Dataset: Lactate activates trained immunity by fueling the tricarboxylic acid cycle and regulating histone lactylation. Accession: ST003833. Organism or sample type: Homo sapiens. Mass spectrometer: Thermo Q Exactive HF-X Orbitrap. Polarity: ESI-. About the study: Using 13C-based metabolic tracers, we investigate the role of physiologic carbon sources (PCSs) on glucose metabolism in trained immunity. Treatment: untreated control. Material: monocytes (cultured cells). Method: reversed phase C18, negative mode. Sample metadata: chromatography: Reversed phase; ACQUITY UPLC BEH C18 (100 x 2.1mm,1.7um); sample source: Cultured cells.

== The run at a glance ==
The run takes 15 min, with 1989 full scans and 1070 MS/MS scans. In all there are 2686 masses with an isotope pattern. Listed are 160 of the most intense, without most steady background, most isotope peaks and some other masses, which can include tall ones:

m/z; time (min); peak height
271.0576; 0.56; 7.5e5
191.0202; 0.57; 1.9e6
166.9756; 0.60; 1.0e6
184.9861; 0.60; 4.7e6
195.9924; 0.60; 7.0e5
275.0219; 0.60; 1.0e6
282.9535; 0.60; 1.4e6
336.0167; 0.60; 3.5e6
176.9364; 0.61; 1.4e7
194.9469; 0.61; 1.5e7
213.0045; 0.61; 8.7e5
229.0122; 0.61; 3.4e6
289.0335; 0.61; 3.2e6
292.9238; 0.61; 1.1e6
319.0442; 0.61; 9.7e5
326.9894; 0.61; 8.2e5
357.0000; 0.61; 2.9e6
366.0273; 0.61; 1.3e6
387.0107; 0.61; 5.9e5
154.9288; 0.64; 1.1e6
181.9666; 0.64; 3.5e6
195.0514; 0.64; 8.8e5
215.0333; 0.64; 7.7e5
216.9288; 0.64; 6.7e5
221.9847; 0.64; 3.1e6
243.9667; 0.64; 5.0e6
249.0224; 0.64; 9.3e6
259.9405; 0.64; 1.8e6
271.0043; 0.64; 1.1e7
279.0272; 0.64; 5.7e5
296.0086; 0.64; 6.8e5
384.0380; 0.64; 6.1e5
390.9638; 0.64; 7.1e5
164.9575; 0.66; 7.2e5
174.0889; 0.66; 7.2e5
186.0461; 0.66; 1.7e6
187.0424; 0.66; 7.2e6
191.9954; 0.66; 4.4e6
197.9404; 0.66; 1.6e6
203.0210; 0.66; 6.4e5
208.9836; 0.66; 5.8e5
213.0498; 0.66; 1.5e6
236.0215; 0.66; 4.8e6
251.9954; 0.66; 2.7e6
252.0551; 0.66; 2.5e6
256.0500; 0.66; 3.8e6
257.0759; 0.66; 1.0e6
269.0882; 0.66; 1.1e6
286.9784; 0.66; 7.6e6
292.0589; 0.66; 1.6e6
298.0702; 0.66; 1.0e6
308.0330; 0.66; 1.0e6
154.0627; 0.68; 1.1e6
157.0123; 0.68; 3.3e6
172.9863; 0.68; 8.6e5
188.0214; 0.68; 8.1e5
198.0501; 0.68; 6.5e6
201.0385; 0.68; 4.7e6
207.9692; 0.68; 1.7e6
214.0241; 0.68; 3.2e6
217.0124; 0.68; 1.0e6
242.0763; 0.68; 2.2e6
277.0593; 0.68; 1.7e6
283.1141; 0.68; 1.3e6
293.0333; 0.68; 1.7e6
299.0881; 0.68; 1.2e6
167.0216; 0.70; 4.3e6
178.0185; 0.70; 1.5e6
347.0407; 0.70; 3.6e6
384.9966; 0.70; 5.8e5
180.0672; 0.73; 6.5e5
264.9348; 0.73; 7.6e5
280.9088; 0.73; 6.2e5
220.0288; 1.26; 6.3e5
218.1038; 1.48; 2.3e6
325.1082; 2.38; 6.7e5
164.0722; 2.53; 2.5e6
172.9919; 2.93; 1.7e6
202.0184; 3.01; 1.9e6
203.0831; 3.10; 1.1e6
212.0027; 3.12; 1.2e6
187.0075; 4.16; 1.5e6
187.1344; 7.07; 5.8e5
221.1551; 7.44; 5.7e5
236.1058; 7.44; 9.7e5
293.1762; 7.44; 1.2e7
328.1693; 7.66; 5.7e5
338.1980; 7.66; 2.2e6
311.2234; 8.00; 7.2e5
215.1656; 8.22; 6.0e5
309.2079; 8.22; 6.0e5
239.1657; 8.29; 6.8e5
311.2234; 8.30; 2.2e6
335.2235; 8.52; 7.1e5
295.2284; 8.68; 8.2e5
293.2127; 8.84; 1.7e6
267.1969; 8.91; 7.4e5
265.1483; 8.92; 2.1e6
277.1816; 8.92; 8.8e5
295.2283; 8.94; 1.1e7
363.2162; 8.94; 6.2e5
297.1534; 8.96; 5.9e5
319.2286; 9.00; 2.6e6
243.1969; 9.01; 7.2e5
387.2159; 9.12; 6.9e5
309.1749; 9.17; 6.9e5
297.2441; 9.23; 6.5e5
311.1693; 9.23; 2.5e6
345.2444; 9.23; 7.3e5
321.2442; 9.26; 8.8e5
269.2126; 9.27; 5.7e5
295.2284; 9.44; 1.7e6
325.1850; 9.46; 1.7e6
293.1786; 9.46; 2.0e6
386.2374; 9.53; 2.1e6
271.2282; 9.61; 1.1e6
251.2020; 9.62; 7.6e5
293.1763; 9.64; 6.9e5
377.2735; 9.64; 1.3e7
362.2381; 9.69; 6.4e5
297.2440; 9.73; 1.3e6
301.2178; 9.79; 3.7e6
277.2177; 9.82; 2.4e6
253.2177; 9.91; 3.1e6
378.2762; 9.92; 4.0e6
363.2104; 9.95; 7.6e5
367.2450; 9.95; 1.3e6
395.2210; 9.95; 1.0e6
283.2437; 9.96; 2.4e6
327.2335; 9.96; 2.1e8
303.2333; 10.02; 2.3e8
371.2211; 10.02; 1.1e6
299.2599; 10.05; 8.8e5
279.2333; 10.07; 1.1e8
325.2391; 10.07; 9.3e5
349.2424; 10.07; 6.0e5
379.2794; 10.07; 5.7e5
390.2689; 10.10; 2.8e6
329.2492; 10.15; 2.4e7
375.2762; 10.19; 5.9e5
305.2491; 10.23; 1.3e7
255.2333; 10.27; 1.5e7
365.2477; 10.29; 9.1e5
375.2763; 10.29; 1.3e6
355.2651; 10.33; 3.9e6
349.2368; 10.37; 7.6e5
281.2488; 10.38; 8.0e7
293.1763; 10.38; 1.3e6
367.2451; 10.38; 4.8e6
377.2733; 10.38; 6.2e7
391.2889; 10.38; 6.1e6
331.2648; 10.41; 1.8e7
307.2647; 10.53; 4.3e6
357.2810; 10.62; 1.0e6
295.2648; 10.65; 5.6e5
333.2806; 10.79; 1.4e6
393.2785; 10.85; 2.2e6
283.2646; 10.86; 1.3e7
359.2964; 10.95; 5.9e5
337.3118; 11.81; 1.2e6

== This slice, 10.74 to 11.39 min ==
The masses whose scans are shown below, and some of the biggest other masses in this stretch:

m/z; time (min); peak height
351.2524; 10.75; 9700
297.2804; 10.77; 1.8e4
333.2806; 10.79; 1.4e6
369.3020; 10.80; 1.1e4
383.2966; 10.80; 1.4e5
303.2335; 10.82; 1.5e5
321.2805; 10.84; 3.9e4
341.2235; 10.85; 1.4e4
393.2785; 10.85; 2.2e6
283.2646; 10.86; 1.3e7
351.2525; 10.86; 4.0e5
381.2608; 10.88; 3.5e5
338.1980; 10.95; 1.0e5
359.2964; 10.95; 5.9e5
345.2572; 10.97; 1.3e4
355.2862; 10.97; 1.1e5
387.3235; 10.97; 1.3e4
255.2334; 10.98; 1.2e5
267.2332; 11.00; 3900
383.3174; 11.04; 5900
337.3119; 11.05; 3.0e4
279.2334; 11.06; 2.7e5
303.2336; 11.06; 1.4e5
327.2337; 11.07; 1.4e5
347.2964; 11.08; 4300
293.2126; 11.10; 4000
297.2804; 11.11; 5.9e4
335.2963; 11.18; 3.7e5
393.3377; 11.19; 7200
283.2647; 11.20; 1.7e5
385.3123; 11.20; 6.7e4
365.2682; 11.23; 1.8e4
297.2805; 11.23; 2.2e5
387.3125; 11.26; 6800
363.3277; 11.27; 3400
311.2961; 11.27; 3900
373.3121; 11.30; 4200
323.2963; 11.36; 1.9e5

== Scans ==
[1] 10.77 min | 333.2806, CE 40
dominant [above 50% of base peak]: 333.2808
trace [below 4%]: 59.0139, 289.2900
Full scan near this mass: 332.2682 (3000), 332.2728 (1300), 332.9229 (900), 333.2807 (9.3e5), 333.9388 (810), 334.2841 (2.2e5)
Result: Ion formula C22H37O2-; adduct and structure open.
Fragment ions:
- m/z 59.0139 C2H3O2-
- m/z 289.2900 C21H37- (loss of CO2)
- m/z 333.2808 C22H37O2- (precursor)

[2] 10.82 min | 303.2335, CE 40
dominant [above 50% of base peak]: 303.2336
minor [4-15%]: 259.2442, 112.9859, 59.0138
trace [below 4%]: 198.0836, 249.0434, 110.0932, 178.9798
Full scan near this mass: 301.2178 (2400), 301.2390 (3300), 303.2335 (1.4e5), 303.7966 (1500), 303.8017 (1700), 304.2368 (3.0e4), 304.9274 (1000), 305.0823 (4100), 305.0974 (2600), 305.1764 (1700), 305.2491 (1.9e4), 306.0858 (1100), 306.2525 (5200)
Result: Ion C20H31O2-, likely [M-H]- of C20H32O2; structure open.

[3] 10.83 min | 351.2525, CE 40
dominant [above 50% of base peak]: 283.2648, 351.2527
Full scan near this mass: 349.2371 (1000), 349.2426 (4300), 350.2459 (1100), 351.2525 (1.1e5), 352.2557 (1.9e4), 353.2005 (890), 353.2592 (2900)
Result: Best ion formula, uncertain: C19H36NaO4-. This ion alone may not settle the call.
Fragment ions:
- m/z 283.2648 C18H35O2- (loss of CHNaO2)
- m/z 351.2527 C19H36NaO4- (precursor)

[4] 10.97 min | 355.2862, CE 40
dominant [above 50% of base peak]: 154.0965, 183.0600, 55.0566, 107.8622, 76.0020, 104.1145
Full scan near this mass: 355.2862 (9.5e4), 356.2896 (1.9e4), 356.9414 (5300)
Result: Best ion formula, uncertain: C21H39O4-. Much of the strong signal is not assigned to this ion.

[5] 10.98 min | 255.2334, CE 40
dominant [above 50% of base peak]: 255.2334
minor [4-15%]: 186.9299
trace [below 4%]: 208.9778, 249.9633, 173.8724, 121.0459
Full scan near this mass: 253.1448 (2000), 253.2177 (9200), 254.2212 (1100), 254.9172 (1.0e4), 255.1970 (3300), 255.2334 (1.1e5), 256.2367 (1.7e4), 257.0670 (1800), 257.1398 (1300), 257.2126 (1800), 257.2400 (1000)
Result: Best ion formula, uncertain: C16H31O2-.

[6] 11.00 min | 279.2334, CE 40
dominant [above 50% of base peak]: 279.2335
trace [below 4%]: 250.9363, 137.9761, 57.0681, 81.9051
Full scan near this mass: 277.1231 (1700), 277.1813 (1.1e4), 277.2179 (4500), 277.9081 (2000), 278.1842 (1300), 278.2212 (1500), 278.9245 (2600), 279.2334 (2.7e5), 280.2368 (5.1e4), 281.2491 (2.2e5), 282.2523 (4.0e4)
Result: Best ion formula, uncertain: C18H31O2-.

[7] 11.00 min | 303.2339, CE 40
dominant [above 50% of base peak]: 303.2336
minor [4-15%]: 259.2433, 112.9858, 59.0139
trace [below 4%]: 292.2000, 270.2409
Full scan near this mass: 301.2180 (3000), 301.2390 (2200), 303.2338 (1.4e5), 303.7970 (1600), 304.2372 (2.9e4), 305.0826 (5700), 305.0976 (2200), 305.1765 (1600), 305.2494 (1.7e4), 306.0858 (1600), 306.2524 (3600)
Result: Ion C20H31O2-, likely [M-H]- of C20H32O2; structure open.
Fragment ions:
- m/z 59.0139 C2H3O2-
- m/z 259.2433 C19H31- (loss of CO2)
- m/z 303.2336 C20H31O2- (precursor)

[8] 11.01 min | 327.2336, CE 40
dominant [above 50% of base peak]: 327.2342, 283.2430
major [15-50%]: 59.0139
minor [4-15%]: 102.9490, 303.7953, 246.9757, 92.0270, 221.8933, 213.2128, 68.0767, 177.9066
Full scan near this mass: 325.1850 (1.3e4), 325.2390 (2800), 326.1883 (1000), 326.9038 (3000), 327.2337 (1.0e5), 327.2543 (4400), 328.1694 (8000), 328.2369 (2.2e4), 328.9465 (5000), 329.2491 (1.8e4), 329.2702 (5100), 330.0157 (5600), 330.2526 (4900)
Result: Ion C22H31O2-, likely [M-H]- of C22H32O2; structure open.
Fragment ions:
- m/z 59.0139 C2H3O2-
- m/z 92.0270 C6H4O-•
- m/z 283.2430 C21H31- (loss of CO2)
- m/z 327.2342 C22H31O2- (precursor)

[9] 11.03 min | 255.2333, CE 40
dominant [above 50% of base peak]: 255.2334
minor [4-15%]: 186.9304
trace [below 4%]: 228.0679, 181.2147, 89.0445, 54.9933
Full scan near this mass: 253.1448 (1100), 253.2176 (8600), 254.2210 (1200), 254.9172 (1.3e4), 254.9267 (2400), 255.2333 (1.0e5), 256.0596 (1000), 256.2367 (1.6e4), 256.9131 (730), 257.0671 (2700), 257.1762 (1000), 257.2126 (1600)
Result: Best ion formula, uncertain: C16H31O2-.

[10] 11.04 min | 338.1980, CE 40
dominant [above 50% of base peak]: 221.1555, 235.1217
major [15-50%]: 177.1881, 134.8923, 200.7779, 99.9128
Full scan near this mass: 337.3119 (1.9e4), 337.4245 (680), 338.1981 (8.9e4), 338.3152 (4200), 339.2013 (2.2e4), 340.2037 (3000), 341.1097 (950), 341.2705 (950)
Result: Ion formula C18H28NO5-; adduct and structure open. This scan alone may not settle the call.
Fragment ions:
- m/z 221.1555 C14H21O2-
- m/z 235.1217 C13H17NO3-•

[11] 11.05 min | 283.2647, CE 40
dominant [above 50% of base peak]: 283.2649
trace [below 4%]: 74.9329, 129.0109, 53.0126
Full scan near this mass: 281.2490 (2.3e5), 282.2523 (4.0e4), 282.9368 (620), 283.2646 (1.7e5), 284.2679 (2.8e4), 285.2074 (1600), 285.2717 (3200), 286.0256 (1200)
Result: Best ion formula, uncertain: C18H35O2-.

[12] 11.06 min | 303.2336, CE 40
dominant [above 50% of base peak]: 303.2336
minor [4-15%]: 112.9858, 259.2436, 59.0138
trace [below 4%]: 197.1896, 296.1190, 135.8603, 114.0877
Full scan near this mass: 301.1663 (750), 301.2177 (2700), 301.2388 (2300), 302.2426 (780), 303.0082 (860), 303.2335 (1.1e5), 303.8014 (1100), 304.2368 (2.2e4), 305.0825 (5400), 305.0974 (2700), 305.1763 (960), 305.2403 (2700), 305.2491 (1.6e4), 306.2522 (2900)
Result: Best ion formula, uncertain: C20H31O2-.

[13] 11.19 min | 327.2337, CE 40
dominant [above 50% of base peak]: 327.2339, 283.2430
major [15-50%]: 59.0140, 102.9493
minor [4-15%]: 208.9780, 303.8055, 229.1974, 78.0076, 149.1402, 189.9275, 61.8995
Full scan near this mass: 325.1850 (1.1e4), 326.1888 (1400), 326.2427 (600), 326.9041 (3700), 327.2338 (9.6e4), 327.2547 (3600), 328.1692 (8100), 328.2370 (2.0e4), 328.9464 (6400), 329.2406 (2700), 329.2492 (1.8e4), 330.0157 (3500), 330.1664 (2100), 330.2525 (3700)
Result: Ion C22H31O2-, likely [M-H]- of C22H32O2; structure open. This scan alone may not settle the call.
Fragment ions:
- m/z 59.0140 C2H3O2-
- m/z 229.1974 C17H25- (loss of C5H6O2)
- m/z 283.2430 C21H31- (loss of CO2)
- m/z 327.2339 C22H31O2- (precursor)

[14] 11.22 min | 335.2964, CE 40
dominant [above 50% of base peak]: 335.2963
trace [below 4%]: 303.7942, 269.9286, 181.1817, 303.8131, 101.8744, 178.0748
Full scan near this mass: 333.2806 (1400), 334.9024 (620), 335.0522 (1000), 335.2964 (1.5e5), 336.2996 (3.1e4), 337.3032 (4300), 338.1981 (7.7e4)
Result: Best ion formula, uncertain: C22H39O2-.

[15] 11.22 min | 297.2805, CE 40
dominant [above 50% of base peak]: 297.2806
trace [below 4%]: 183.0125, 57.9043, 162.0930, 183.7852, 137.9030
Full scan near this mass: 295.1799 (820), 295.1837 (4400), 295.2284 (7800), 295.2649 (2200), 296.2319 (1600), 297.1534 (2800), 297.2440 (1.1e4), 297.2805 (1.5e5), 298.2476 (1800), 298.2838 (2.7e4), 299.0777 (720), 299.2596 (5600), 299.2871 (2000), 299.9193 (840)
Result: Best ion formula, uncertain: C19H37O2-.

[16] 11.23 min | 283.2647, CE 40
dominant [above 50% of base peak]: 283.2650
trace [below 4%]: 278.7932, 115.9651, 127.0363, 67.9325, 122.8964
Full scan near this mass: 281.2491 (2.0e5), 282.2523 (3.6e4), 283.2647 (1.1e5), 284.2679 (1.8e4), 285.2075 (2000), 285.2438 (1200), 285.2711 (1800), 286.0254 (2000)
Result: Best ion formula, uncertain: C18H35O2-.

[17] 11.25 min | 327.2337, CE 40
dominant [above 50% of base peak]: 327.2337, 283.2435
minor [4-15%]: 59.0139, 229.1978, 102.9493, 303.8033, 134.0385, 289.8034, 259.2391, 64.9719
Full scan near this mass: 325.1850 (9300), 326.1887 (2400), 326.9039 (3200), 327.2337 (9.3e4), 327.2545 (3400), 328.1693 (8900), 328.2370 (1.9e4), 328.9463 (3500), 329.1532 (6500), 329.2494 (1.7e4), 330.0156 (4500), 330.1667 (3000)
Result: Best ion formula, uncertain: C22H31O2-. This scan alone may not settle the call.
Fragment ions:
- m/z 59.0139 C2H3O2-
- m/z 134.0385 C8H6O2-•
- m/z 229.1978 C17H25- (loss of C5H6O2)
- m/z 283.2435 C21H31- (loss of CO2)
- m/z 327.2337 C22H31O2- (precursor)

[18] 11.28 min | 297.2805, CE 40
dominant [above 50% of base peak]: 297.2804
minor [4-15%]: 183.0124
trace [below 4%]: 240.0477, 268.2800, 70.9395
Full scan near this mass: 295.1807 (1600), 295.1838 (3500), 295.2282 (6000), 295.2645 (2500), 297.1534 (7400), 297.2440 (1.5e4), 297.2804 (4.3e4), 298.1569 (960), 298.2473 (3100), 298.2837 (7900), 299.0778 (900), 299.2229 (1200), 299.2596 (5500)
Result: Best ion formula, uncertain: C19H37O2-.

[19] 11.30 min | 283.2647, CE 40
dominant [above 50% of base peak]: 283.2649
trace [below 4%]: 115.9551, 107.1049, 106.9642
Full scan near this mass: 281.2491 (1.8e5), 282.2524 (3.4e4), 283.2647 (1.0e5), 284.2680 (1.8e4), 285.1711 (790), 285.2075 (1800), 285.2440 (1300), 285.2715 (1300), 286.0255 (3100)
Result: Best ion formula, uncertain: C18H35O2-.

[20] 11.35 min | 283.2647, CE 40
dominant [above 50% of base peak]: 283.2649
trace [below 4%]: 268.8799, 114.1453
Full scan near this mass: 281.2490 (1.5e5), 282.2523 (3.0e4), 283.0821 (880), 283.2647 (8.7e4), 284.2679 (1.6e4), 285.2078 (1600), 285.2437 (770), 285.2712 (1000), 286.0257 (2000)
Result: Ion formula C18H35O2-; adduct and structure open. Possibly formed in the source.

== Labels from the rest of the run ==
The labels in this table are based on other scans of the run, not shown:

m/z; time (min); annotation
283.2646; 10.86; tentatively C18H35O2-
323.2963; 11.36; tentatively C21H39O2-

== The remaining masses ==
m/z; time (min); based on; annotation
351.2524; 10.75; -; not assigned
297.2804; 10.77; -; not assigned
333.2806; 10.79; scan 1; C22H37O2-
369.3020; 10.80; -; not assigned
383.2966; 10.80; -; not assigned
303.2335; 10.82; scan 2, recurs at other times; probably C20H32O2 [M-H]- (perhaps background, or a peak's tail)
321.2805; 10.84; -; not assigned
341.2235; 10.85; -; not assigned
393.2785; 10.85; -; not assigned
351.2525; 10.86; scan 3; tentatively C19H36NaO4-
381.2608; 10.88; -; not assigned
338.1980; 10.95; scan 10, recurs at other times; probably C18H28NO5- (perhaps background, or a peak's tail)
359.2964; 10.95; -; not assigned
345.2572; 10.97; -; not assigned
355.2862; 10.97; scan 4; tentatively C21H39O4- (the spectrum may be mixed)
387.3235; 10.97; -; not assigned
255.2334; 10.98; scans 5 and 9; tentatively C16H31O2-
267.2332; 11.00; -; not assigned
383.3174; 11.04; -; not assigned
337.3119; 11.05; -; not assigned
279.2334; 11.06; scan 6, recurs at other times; tentatively C18H31O2- (perhaps background, or a peak's tail)
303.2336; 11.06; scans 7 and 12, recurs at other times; probably C20H32O2 [M-H]- (perhaps background, or a peak's tail)
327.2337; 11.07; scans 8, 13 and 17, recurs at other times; probably C22H32O2 [M-H]- (perhaps background, or a peak's tail)
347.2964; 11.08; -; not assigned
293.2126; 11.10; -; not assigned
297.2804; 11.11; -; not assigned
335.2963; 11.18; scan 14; tentatively C22H39O2-
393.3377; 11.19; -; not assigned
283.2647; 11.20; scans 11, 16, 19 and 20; tentatively C18H35O2-
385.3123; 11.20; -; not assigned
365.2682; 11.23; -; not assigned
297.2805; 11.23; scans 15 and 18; tentatively C19H37O2-
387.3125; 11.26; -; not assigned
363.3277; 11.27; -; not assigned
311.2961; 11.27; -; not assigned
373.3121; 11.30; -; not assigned